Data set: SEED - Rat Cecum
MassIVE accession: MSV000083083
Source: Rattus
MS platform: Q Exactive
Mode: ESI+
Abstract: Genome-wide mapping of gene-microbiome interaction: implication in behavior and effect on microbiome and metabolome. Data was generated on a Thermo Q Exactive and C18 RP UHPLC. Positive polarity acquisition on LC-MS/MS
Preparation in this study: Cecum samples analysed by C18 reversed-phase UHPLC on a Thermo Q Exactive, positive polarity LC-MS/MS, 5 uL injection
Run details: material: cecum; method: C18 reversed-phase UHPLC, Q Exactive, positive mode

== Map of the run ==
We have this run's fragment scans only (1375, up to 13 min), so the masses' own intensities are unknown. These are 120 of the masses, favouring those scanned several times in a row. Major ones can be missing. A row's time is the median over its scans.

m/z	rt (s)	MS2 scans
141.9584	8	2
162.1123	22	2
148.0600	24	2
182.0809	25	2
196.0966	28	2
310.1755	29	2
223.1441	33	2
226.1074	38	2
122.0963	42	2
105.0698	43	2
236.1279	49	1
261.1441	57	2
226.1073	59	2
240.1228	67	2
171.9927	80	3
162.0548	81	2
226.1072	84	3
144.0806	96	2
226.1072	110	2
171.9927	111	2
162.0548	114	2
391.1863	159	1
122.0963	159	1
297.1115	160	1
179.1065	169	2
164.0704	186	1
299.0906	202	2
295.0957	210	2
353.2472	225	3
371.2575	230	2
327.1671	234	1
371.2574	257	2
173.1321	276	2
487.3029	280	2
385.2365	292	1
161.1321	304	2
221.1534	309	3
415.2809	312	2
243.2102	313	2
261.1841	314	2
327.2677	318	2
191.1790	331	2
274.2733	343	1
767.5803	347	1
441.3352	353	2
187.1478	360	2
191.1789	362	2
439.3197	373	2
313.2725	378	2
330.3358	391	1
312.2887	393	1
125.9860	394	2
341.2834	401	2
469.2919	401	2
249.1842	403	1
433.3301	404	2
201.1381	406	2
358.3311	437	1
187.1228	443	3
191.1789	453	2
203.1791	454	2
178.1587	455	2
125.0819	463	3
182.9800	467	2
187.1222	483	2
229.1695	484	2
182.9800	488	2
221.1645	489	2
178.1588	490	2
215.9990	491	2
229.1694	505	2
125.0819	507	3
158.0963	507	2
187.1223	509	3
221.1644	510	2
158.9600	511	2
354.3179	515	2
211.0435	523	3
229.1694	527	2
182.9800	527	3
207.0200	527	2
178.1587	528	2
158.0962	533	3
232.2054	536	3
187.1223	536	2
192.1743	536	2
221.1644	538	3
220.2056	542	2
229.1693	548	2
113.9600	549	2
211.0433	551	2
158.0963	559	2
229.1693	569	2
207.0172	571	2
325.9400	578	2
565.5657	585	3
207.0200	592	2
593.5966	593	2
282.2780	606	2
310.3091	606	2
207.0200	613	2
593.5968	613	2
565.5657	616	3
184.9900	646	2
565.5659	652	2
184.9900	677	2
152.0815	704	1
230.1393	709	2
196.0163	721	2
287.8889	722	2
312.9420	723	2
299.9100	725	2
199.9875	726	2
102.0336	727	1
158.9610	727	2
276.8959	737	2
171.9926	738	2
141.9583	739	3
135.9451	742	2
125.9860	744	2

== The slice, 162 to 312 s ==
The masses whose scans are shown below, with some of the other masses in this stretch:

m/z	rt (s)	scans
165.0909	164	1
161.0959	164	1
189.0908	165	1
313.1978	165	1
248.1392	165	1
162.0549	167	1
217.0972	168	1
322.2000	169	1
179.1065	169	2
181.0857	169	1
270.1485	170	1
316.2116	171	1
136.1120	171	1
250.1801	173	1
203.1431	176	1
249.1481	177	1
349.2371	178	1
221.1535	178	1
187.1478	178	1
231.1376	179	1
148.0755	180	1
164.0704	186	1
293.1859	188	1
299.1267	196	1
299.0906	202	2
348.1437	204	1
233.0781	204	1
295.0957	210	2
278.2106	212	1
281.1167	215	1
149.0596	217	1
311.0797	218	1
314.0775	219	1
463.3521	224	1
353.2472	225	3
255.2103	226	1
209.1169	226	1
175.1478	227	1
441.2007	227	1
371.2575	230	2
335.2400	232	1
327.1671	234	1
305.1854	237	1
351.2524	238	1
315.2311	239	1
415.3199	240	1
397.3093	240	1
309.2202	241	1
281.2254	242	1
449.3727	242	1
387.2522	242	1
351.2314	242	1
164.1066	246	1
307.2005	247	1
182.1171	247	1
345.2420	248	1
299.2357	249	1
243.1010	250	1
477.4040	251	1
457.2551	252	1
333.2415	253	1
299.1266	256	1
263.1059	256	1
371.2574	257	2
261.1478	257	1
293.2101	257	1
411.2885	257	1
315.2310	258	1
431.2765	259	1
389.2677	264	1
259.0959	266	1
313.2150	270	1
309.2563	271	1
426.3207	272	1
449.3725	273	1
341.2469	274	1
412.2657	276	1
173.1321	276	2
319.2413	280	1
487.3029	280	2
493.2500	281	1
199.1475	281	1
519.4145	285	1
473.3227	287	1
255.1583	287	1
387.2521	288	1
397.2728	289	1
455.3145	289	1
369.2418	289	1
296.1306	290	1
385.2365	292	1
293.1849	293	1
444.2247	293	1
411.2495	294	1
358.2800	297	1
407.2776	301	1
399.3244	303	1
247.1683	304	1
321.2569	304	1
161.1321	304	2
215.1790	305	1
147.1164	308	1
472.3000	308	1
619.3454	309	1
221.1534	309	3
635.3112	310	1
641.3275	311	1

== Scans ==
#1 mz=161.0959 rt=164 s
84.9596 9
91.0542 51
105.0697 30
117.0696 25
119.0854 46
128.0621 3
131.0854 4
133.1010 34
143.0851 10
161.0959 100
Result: The ion is C11H13O+.
Assigned peaks:
  161.0959 C11H13O+ (precursor)
  143.0851 C11H11+
  133.1010 C10H13+
  131.0854 C10H11+
  119.0854 C9H11+
  117.0696 C9H9+
  105.0697 C8H9+
  91.0542 C7H7+

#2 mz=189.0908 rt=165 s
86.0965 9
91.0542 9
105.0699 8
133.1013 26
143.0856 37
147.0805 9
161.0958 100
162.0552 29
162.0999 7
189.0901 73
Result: The ion is C12H13O2+.
Assigned peaks:
  189.0901 C12H13O2+ (precursor)
  161.0958 C11H13O+
  147.0805 C10H11O+
  143.0856 C11H11+
  133.1013 C10H13+
  105.0699 C8H9+
  91.0542 C7H7+

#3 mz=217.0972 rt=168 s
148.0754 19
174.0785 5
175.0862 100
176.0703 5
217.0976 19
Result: Formula C12H12N2O2 ([M+H]+), rings plus double bonds: 8. No structure assigned.
Assigned peaks:
  217.0976 C12H13N2O2+ (precursor)
  176.0703 C10H10NO2+
  175.0862 C10H11N2O+
  148.0754 C9H10NO+

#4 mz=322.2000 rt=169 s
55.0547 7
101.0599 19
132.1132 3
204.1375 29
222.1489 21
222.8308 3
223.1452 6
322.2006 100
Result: The ion is C18H28NO4+.
Assigned peaks:
  322.2006 C18H28NO4+ (precursor)
  222.1489 C13H20NO2+
  204.1375 C13H18NO+
  101.0599 C5H9O2+
  55.0547 C4H7+

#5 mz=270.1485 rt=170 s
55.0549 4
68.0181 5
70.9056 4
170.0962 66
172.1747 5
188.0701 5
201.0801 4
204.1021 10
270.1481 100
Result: The ion is C17H20NO2+.
Assigned peaks:
  270.1481 C17H20NO2+ (precursor)
  204.1021 C12H14NO2+
  188.0701 C11H10NO2+
  170.0962 C12H12N+
  55.0549 C4H7+

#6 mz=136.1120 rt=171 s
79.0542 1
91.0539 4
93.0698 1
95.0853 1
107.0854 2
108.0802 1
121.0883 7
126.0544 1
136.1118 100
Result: The ion is C9H14N+.
Assigned peaks:
  136.1118 C9H14N+ (precursor)
  121.0883 C8H11N+•
  108.0802 C7H10N+
  107.0854 C8H11+
  95.0853 C7H11+
  93.0698 C7H9+
  91.0539 C7H7+
  79.0542 C6H7+

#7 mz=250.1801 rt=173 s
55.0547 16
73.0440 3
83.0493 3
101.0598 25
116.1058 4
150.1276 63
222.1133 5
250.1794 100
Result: The ion is C15H24NO2+.
Assigned peaks:
  250.1794 C15H24NO2+ (precursor)
  150.1276 C10H16N+
  101.0598 C5H9O2+
  83.0493 C5H7O+
  55.0547 C4H7+

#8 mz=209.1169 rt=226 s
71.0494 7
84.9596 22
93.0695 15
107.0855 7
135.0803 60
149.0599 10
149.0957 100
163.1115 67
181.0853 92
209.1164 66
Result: The ion is C12H17O3+.
Assigned peaks:
  209.1164 C12H17O3+ (precursor)
  181.0853 C10H13O3+
  163.1115 C11H15O+
  149.0957 C10H13O+
  149.0599 C9H9O2+
  135.0803 C9H11O+
  107.0855 C8H11+
  93.0695 C7H9+
  71.0494 C4H7O+

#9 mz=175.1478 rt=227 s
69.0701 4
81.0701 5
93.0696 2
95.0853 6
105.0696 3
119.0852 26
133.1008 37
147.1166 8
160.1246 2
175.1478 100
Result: The ion is C13H19+.
Structure candidates for C13H20O [M+H-H2O]+, most likely first:
  2,5,5-trimethyl-1,3,6,7-tetrahydronaphthalen-2-ol, CC1(O)CC=C2C(=CCCC2(C)C)C1 0.12
  CC1=CC2=CC(O)CC(C)(C)C2CC1 (in silico) 0.03
  none of these 0.85
Assigned peaks:
  175.1478 C13H19+ (precursor)
  147.1166 C11H15+
  133.1008 C10H13+
  119.0852 C9H11+
  105.0696 C8H9+
  95.0853 C7H11+
  93.0696 C7H9+
  81.0701 C6H9+
  69.0701 C5H9+

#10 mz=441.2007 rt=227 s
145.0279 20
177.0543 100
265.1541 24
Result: [M+H]+ of C24H28N2O6: Diferuloyl putrescine, COc1cc(C=CC(=O)NCCCCNC(=O)C=Cc2ccc(O)c(OC)c2)ccc1O. Likely class: Cinnamic acids and derivatives.
Structure candidates for C24H28N2O6 [M+H]+, most likely first:
  Diferuloyl putrescine, COc1cc(C=CC(=O)NCCCCNC(=O)C=Cc2ccc(O)c(OC)c2)ccc1O 0.93
  none of these 0.07
Assigned peaks:
  265.1541 C14H21N2O3+
  177.0543 C10H9O3+ feruloyl acylium
  145.0279 C9H5O2+

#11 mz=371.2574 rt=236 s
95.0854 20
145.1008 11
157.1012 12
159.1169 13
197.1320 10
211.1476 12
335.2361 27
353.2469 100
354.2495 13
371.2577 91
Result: The ion is C24H35O3+. Likely class: Steroids and steroid derivatives.
Assigned peaks:
  371.2577 C24H35O3+ (precursor)
  353.2469 C24H33O2+
  335.2361 C24H31O+
  211.1476 C16H19+
  197.1320 C15H17+
  159.1169 C12H15+
  157.1012 C12H13+
  145.1008 C11H13+
  95.0854 C7H11+

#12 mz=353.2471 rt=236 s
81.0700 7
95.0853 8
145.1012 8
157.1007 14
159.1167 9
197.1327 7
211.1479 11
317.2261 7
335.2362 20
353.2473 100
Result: The ion is C24H33O2+. Likely class: Steroids and steroid derivatives.
Assigned peaks:
  353.2473 C24H33O2+ (precursor)
  335.2362 C24H31O+
  317.2261 C24H29+
  211.1479 C16H19+
  197.1327 C15H17+
  159.1167 C12H15+
  157.1007 C12H13+
  145.1012 C11H13+
  95.0853 C7H11+
  81.0700 C6H9+

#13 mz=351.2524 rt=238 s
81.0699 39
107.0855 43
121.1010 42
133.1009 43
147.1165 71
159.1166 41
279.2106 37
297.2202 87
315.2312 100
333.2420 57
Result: C21H35O4+; most likely C21H34O4 as [M+H]+. No structure assigned. Likely class: Steroids and steroid derivatives.
Structure candidates for C21H34O4 [M+H]+, most likely first:
  3alpha,20alpha,21-Trihydroxy-5beta-pregnane-11-one, CC12CC(=O)C3C(CCC4CC(O)CCC43C)C1CCC2C(O)CO 0.30
  Pregnanetriolone, CC(O)C1(O)CCC2C3CCC4CC(O)CCC4(C)C3C(=O)CC21C 0.07
  none of these 0.63
Assigned peaks:
  333.2420 C21H33O3+
  315.2312 C21H31O2+
  297.2202 C21H29O+
  279.2106 C21H27+
  159.1166 C12H15+
  147.1165 C11H15+
  133.1009 C10H13+
  121.1010 C9H13+
  107.0855 C8H11+
  81.0699 C6H9+

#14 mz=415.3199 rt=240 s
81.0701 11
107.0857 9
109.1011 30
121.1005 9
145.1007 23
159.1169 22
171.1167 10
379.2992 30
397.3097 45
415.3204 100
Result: The ion is C27H43O3+. Likely class: Steroids and steroid derivatives.
Assigned peaks:
  415.3204 C27H43O3+ (precursor)
  397.3097 C27H41O2+
  379.2992 C27H39O+
  171.1167 C13H15+
  159.1169 C12H15+
  145.1007 C11H13+
  121.1005 C9H13+
  109.1011 C8H13+
  107.0857 C8H11+
  81.0701 C6H9+

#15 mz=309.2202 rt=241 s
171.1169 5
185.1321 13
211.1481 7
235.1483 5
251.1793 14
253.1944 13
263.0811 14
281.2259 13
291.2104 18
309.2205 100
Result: The ion is C22H29O+.
Assigned peaks:
  309.2205 C22H29O+ (precursor)
  291.2104 C22H27+
  281.2259 C21H29+
  253.1944 C19H25+
  251.1793 C19H23+
  235.1483 C18H19+
  211.1481 C16H19+
  185.1321 C14H17+
  171.1169 C13H15+

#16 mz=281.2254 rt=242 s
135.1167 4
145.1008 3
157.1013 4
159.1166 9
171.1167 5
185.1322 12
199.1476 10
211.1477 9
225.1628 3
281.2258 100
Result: The ion is C21H29+.
Assigned peaks:
  281.2258 C21H29+ (precursor)
  225.1628 C17H21+
  211.1477 C16H19+
  199.1476 C15H19+
  185.1322 C14H17+
  171.1167 C13H15+
  159.1166 C12H15+
  157.1013 C12H13+
  145.1008 C11H13+
  135.1167 C10H15+

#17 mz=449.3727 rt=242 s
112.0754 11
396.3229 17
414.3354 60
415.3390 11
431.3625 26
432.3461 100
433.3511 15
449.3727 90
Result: C27H49N2O3+; most likely C27H48N2O3 as [M+H]+. No structure assigned. Likely class: Steroids and steroid derivatives.
Structure candidates for C27H48N2O3 [M+H]+, most likely first:
  CC(CCC(=O)NCCCN)C1CCC2C3CC(O)C4CC(O)CCC4(C)C3CCC12C (in silico) 0.11
  CC(CCC(=O)NCCCN)C1CCC2C3CCC4CC(O)CCC4(C)C3CC(O)C12C (in silico) 0.09
  none of these 0.80
Assigned peaks:
  449.3727 C27H49N2O3+ (precursor)
  432.3461 C27H46NO3+
  431.3625 C27H47N2O2+
  414.3354 C27H44NO2+
  112.0754 C6H10NO+

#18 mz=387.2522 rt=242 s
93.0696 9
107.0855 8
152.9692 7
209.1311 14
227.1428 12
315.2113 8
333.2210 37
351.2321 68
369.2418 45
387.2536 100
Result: The ion is C24H35O4+. Likely class: Steroids and steroid derivatives.
Assigned peaks:
  387.2536 C24H35O4+ (precursor)
  369.2418 C24H33O3+
  351.2321 C24H31O2+
  333.2210 C24H29O+
  315.2113 C24H27+
  227.1428 C16H19O+
  107.0855 C8H11+
  93.0696 C7H9+

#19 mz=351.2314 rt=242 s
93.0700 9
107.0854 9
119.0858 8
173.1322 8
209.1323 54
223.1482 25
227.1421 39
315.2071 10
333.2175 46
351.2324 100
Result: The ion is C24H31O2+. Likely class: Steroids and steroid derivatives.
Assigned peaks:
  351.2324 C24H31O2+ (precursor)
  227.1421 C16H19O+
  223.1482 C17H19+
  209.1323 C16H17+
  173.1322 C13H17+
  119.0858 C9H11+
  107.0854 C8H11+
  93.0700 C7H9+

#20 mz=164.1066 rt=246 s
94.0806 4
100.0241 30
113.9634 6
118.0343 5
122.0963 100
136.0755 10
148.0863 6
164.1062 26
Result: C10H14NO+; most likely C10H13NO as [M+H]+. No structure assigned. A better scan would help confirm this.
Structure candidates for C10H13NO [M+H]+, most likely first:
  N-(4-methylcyclohepta-1,3,6-trien-1-yl)acetamide, CC(=O)NC1=CC=C(C)CC=C1 0.04
  N-(2,4-Dimethylphenyl)acetamide, CC(=O)Nc1ccc(C)cc1C 0.03
  1-(2,3-Dihydro-5-methyl-1H-pyrrolizin-7-yl)ethanone, CC(=O)c1cc(C)n2c1CCC2 0.03
  none of these 0.90
Assigned peaks:
  164.1062 C10H14NO+ (precursor)
  136.0755 C8H10NO+
  122.0963 C8H12N+

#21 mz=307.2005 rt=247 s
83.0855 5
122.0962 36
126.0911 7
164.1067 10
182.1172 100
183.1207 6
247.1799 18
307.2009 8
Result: Ion formula probably C17H27N2O3+.
Assigned peaks:
  307.2009 C17H27N2O3+ (precursor)
  247.1799 C15H23N2O+
  182.1172 C10H16NO2+
  164.1067 C10H14NO+
  126.0911 C7H12NO+
  122.0962 C8H12N+
  83.0855 C6H11+

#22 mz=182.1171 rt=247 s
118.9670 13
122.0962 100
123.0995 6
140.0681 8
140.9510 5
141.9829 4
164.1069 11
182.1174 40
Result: C10H16NO2+; most likely C10H15NO2 as [M+H]+. No structure assigned. A better scan would help confirm this.
Assigned peaks:
  182.1174 C10H16NO2+ (precursor)
  164.1069 C10H14NO+
  122.0962 C8H12N+

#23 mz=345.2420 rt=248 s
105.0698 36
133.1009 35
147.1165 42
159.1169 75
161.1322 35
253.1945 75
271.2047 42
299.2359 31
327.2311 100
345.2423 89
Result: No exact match. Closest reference: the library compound, CC1(C(=O)O)CCCC2(C)C1CCC13CC(CCC21)C1(CO)OC31 ([M+H-H2O]+ 317.2111), shifted by +28.0313 (+C2H4). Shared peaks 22, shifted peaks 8. Ion formula C22H33O3+. The formula is firmer than the structure.
Assigned peaks:
  345.2423 C22H33O3+ (precursor)
  327.2311 C22H31O2+
  299.2359 C21H31O+
  271.2047 C19H27O+
  253.1945 C19H25+
  161.1322 C12H17+
  159.1169 C12H15+
  147.1165 C11H15+
  133.1009 C10H13+
  105.0698 C8H9+

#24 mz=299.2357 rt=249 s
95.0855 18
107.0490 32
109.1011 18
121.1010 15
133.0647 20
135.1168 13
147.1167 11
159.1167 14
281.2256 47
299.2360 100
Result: The ion is C21H31O+.
Assigned peaks:
  299.2360 C21H31O+ (precursor)
  281.2256 C21H29+
  159.1167 C12H15+
  147.1167 C11H15+
  135.1168 C10H15+
  133.0647 C9H9O+
  121.1010 C9H13+
  109.1011 C8H13+
  107.0490 C7H7O+
  95.0855 C7H11+

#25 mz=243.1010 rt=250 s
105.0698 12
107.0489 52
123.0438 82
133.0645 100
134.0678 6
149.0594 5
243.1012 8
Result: Neutral formula C15H14O3 ([M+H]+); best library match Equol, SMILES c1(O)ccc(C2COc3cc(O)ccc3C2)cc1.
Assigned peaks:
  243.1012 C15H15O3+ (precursor)
  149.0594 C9H9O2+
  133.0645 C9H9O+
  123.0438 C7H7O2+
  107.0489 C7H7O+ hydroxybenzyl
  105.0698 C8H9+

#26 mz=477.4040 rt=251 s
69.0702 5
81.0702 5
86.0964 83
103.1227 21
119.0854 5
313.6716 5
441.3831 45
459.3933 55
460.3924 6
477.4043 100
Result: C29H53N2O3+; most likely C29H52N2O3 as [M+H]+. No structure assigned. Likely class: Steroids and steroid derivatives.
Structure candidates for C29H52N2O3 [M+H]+, most likely first:
  CC(CCC(=O)NCCCCCN)C1CCC2C3CC(O)C4CC(O)CCC4(C)C3CCC12C (in silico) 0.10
  CC(CCC(=O)NCCCN(C)C)C1CCC2C3CCC4CC(O)CCC4(C)C3CC(O)C12C 0.05
  none of these 0.85
Assigned peaks:
  477.4043 C29H53N2O3+ (precursor)
  459.3933 C29H51N2O2+
  441.3831 C29H49N2O+
  119.0854 C9H11+
  103.1227 C5H15N2+
  86.0964 C5H12N+
  81.0702 C6H9+
  69.0702 C5H9+

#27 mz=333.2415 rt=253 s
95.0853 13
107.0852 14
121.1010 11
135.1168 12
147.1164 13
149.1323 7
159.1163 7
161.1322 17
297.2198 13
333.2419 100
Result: C21H33O3+; most likely C21H32O3 as [M+H]+. No structure assigned. Likely class: Steroids and steroid derivatives.
Structure candidates for C21H32O3 [M+H]+, most likely first:
  CC12CCC3C(CCC4CC(O)CCC43C)C1CC=C2C(=O)CO (in silico) 0.10
  Alfaxalone, CC(=O)C1CCC2C3CCC4CC(O)CCC4(C)C3C(=O)CC12C 0.07
  CC(=O)C1=CC(O)C2C3CCC4CC(O)CCC4(C)C3CCC12C 0.06
  CC(=O)C1CC2C3CCC4CC(O)CCC4(C)C3CCC2(C)C1=O 0.04
  CC(=O)C12OC1CC1C3CCC4CC(O)CCC4(C)C3CCC12C 0.03
  none of these 0.70
Assigned peaks:
  333.2419 C21H33O3+ (precursor)
  297.2198 C21H29O+
  161.1322 C12H17+
  159.1163 C12H15+
  149.1323 C11H17+
  147.1164 C11H15+
  135.1168 C10H15+
  121.1010 C9H13+
  107.0852 C8H11+
  95.0853 C7H11+

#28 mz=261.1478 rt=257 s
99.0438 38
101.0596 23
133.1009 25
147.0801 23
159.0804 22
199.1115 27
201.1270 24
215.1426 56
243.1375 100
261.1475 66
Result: C16H21O3+; most likely C16H20O3 as [M+H]+. No structure assigned.
Structure candidates, most likely first:
  CC(O)C=CC1C=CC(=O)C1=CCCCCCC(=O)O as [M+H-H2O]+ 0.07
  CC=CCC1C=CC(=O)C1=CCC1CCCC(=O)O1 as [M+H]+ 0.05
  none of these 0.88
Assigned peaks:
  261.1475 C16H21O3+ (precursor)
  243.1375 C16H19O2+
  215.1426 C15H19O+
  201.1270 C14H17O+
  199.1115 C14H15O+
  159.0804 C11H11O+
  147.0801 C10H11O+
  133.1009 C10H13+
  101.0596 C5H9O2+
  99.0438 C5H7O2+

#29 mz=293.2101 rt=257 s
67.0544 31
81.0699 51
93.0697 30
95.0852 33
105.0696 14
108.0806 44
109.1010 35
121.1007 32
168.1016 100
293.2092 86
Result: The ion is C18H29O3+.
Assigned peaks:
  293.2092 C18H29O3+ (precursor)
  121.1007 C9H13+
  109.1010 C8H13+
  105.0696 C8H9+
  95.0852 C7H11+
  93.0697 C7H9+
  81.0699 C6H9+
  67.0544 C5H7+

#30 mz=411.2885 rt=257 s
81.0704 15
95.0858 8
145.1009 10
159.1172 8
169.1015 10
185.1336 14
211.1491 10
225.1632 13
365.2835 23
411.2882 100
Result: The ion is C27H39O3+.
Structure candidates, most likely first:
  C=C1C(=CC=C2CCCC3(C)C2CCC3C(C)C=CC(=O)C2CC2)CC(O)CC1O as [M+H]+ 0.29
  C=C1C(=CC=C2CCCC3(C)C2CCC3C(C)C=C2CCCC2=O)CC(O)CC1O as [M+H]+ 0.05
  C=C1C(=CC=C2CCCC3(C)C(C(C)C=C=CC(C)(C)O)=CCC23)CC(O)CC1O as [M+H]+ 0.05
  25,26-epoxy-1alpha,24-dihydroxy-22,23-didehydrovitamin D3, C=C1C(=CC=C2CCCC3(C)C2CCC3C(C)C=CC(O)C2(C)CO2)CC(O)CC1O as [M+H-H2O]+ 0.04
  none of these 0.57
Assigned peaks:
  411.2882 C27H39O3+ (precursor)
  365.2835 C26H37O+
  225.1632 C17H21+
  169.1015 C13H13+
  159.1172 C12H15+
  145.1009 C11H13+
  95.0858 C7H11+
  81.0704 C6H9+

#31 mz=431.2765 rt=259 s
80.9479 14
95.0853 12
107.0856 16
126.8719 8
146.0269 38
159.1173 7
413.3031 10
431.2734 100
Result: By mass alone: 107.0856 C8H11+, 95.0853 C7H11+.

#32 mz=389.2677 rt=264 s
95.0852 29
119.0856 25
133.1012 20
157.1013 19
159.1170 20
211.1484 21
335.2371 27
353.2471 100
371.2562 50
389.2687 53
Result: The ion is C24H37O4+.
Assigned peaks:
  389.2687 C24H37O4+ (precursor)
  371.2562 C24H35O3+
  353.2471 C24H33O2+
  335.2371 C24H31O+
  211.1484 C16H19+
  159.1170 C12H15+
  157.1013 C12H13+
  133.1012 C10H13+
  119.0856 C9H11+
  95.0852 C7H11+

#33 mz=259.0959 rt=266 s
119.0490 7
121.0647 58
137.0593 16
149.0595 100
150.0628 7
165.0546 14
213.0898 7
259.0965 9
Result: [M+H]+ of C15H14O4: O-Desmethylangolensin, CC(C(=O)c1ccc(O)cc1O)c1ccc(O)cc1. Likely class: Stilbenes.
Structure candidates for C15H14O4 [M+H]+, most likely first:
  O-Desmethylangolensin, CC(C(=O)c1ccc(O)cc1O)c1ccc(O)cc1 0.97
  none of these 0.03
Assigned peaks:
  259.0965 C15H15O4+ (precursor)
  213.0898 C14H13O2+
  165.0546 C9H9O3+
  149.0595 C9H9O2+
  137.0593 C8H9O2+
  121.0647 C8H9O+
  119.0490 C8H7O+

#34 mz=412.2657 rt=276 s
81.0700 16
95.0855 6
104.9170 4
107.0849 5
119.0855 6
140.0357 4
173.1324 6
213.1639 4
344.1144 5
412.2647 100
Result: Candidate ion formulas, none certain: C26H38NOS+, score 0.21; C20H39NNaO6+, score 0.15. By mass alone: 173.1324 C13H17+, 119.0855 C9H11+, 107.0849 C8H11+, 95.0855 C7H11+, 81.0700 C6H9+.

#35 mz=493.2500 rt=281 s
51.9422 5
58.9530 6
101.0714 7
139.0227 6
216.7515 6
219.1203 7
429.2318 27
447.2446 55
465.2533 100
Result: Precursor loses CH2O2 to 447.2446. By mass alone: 101.0714 C4H9N2O+.

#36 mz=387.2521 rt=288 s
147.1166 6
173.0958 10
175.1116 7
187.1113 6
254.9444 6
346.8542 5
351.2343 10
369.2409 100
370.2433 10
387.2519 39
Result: C24H35O4+; most likely C24H34O4 as [M+H]+. No structure assigned.
Structure candidates for C24H34O4 [M+H]+, most likely first:
  CC(C=CC(=O)O)C1CCC2C3C(=O)C=C4CC(O)CCC4(C)C3CCC12C (in silico) 0.14
  12alpha-hydroxy-3-oxochola-4,6-dien-24-oate, CC(CCC(=O)O)C1CCC2C3C=CC4=CC(=O)CCC4(C)C3CC(O)C12C 0.10
  none of these 0.76
Assigned peaks:
  387.2519 C24H35O4+ (precursor)
  369.2409 C24H33O3+
  187.1113 C13H15O+
  175.1116 C12H15O+
  173.0958 C12H13O+
  147.1166 C11H15+

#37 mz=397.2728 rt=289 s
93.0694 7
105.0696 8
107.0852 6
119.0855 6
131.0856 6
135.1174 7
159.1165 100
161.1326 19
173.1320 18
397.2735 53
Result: Ion formula probably C26H37O3+.
Assigned peaks:
  397.2735 C26H37O3+ (precursor)
  173.1320 C13H17+
  161.1326 C12H17+
  159.1165 C12H15+
  135.1174 C10H15+
  131.0856 C10H11+
  119.0855 C9H11+
  107.0852 C8H11+
  105.0696 C8H9+
  93.0694 C7H9+

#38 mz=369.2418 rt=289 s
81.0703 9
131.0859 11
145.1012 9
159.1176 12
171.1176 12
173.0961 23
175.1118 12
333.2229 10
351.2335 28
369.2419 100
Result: The ion is C24H33O3+. A better scan would help confirm this.

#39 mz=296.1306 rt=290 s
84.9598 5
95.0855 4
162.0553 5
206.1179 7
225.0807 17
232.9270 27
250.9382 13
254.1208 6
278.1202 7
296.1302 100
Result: Precursor loses H2O to 278.1202, C2H2O to 254.1208. By mass alone: 95.0855 C7H11+.

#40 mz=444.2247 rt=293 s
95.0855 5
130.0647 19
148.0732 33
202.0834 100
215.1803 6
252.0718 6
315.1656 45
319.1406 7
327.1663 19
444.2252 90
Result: Ion formula probably C25H31N3NaO3+. Likely class: Indoles and derivatives.
Assigned peaks:
  444.2252 C25H31N3NaO3+ (precursor)
  327.1663 C17H24N2NaO3+
  319.1406 C18H20N2NaO2+
  202.0834 C10H13NNaO2+
  148.0732 C7H11NNaO+
  130.0647 C9H8N+
  95.0855 C7H11+

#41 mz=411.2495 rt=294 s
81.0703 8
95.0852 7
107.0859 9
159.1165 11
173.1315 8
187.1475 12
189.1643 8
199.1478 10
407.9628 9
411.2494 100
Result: Ion formula probably C24H36NaO4+.
Structure candidates for C24H36O4 [M+Na]+, most likely first:
  CC(=O)C12OC(C)(C)OC1CC1C3CC=C4CC(O)CCC4(C)C3CCC12C 0.17
  none of these 0.83
Assigned peaks:
  411.2494 C24H36NaO4+ (precursor)
  199.1478 C15H19+
  189.1643 C14H21+
  187.1475 C14H19+
  173.1315 C13H17+
  159.1165 C12H15+
  107.0859 C8H11+
  95.0852 C7H11+
  81.0703 C6H9+

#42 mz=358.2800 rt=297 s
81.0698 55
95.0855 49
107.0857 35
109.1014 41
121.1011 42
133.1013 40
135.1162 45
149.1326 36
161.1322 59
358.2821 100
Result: By mass alone: 149.1326 C11H17+, 135.1162 C10H15+, 133.1013 C10H13+, 121.1011 C9H13+, 109.1014 C8H13+, 107.0857 C8H11+, 95.0855 C7H11+, 81.0698 C6H9+.

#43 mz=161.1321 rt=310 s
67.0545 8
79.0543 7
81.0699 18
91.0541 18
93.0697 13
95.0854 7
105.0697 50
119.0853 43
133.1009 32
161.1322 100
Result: Candidate ion formulas, none certain: C12H17+, score 0.90. Under C12H17+: assigned ions: 133.1009 C10H13+, 119.0853 C9H11+, 105.0697 C8H9+, 95.0854 C7H11+, 93.0697 C7H9+, 91.0541 C7H7+, 81.0699 C6H9+, 79.0543 C6H7+, 67.0545 C5H7+. Precursor loses C2H4 to 133.1009, C3H6 to 119.0853, C4H8 to 105.0697, C5H8 to 93.0697.

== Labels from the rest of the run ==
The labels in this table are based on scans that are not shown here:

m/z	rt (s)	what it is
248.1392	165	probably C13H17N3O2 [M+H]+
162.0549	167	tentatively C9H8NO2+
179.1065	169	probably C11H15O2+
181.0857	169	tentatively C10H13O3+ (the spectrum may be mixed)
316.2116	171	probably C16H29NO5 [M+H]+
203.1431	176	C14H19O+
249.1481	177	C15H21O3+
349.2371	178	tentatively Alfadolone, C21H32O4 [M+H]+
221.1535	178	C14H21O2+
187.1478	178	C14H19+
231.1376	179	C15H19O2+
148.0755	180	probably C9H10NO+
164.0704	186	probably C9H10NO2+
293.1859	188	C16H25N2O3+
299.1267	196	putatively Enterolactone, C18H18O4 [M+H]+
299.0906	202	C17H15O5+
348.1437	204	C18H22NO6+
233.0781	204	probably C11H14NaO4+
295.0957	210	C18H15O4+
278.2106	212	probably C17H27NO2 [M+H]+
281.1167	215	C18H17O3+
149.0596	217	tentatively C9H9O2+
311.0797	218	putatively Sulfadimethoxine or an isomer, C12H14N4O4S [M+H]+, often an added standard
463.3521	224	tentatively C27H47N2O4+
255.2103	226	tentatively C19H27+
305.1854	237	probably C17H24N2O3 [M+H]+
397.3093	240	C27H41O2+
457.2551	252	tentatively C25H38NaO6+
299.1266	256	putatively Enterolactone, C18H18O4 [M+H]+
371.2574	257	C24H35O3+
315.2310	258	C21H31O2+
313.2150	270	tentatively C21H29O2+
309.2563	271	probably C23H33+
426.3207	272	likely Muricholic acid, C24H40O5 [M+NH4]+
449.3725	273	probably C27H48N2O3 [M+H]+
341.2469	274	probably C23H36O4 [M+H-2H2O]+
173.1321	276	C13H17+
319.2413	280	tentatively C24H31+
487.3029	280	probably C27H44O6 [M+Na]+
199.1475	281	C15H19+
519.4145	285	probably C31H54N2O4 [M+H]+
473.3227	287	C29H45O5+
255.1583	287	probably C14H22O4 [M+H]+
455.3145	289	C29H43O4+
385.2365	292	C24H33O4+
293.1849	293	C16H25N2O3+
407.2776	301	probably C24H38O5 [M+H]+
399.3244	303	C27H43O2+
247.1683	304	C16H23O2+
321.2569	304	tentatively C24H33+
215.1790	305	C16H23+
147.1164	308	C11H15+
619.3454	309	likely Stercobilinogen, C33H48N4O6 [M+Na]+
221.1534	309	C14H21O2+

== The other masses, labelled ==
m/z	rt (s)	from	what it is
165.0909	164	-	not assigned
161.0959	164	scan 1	C11H13O+
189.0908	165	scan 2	C12H13O2+
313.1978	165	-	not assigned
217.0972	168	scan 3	probably C12H12N2O2 [M+H]+
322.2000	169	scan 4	C18H28NO4+
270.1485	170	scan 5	C17H20NO2+
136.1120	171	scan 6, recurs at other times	C9H14N+ (perhaps background, or a peak's tail)
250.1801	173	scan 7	C15H24NO2+
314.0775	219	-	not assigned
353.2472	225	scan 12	C24H33O2+
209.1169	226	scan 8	C12H17O3+
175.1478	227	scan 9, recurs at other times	C13H19+ (perhaps background, or a peak's tail)
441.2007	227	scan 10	Diferuloyl putrescine, C24H28N2O6 [M+H]+
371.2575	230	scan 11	C24H35O3+
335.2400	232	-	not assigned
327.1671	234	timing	probably [M+Na]+ of the molecule that gives 305.1854 (C17H24N2O3)
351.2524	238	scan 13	probably C21H34O4 [M+H]+
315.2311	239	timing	probably [M+H-2H2O]+ of the molecule that gives 351.2524 (C21H34O4)
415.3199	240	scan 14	C27H43O3+
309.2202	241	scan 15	C22H29O+
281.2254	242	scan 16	C21H29+
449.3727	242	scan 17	probably C27H48N2O3 [M+H]+
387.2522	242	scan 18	C24H35O4+
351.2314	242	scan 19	C24H31O2+
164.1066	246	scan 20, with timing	probably [M+H-H2O]+ of the molecule that gives 182.1171 (C10H15NO2)
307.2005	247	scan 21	tentatively C17H27N2O3+
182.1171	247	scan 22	probably C10H15NO2 [M+H]+
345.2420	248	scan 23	C22H33O3+
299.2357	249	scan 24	C21H31O+
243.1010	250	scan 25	putatively Equol, C15H14O3 [M+H]+
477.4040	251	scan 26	probably C29H52N2O3 [M+H]+
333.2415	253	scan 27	probably C21H32O3 [M+H]+
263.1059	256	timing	probably [M+H-2H2O]+ of the molecule that gives 299.1266 (putatively Enterolactone)
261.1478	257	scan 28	probably C16H20O3 [M+H]+
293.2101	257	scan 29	C18H29O3+
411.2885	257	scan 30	C27H39O3+
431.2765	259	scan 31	not assigned
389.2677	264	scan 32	C24H37O4+
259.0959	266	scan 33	O-Desmethylangolensin, C15H14O4 [M+H]+
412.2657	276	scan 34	not assigned
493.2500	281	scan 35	not assigned
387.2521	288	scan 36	probably C24H34O4 [M+H]+
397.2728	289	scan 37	tentatively C26H37O3+
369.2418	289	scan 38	probably C24H33O3+
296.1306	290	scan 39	not assigned
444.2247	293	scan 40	tentatively C25H31N3NaO3+
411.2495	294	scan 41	tentatively C24H36NaO4+
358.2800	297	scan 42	not assigned
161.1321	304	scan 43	not assigned
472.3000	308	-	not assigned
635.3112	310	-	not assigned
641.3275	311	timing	probably [M+2Na-H]+ of the molecule that gives 619.3454 (likely Stercobilinogen)

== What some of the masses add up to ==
- At 237 s, 2 masses probably come from one molecule, C17H24N2O3: 305.1854 [M+H]+ and 327.1671 [M+Na]+.
- At 238 s, 2 masses probably come from one molecule, C21H34O4: 351.2524 [M+H]+ and 315.2311 [M+H-2H2O]+.
- At 247 s, 2 masses probably come from one molecule, C10H15NO2: 182.1171 [M+H]+ and 164.1066 [M+H-H2O]+.
- At 256 s, 2 masses probably come from one molecule, putatively Enterolactone (C18H18O4): 299.1266 [M+H]+ and 263.1059 [M+H-2H2O]+.
- At 309 s, 2 masses probably come from one molecule, likely Stercobilinogen (C33H48N4O6): 619.3454 [M+Na]+ and 641.3275 [M+2Na-H]+.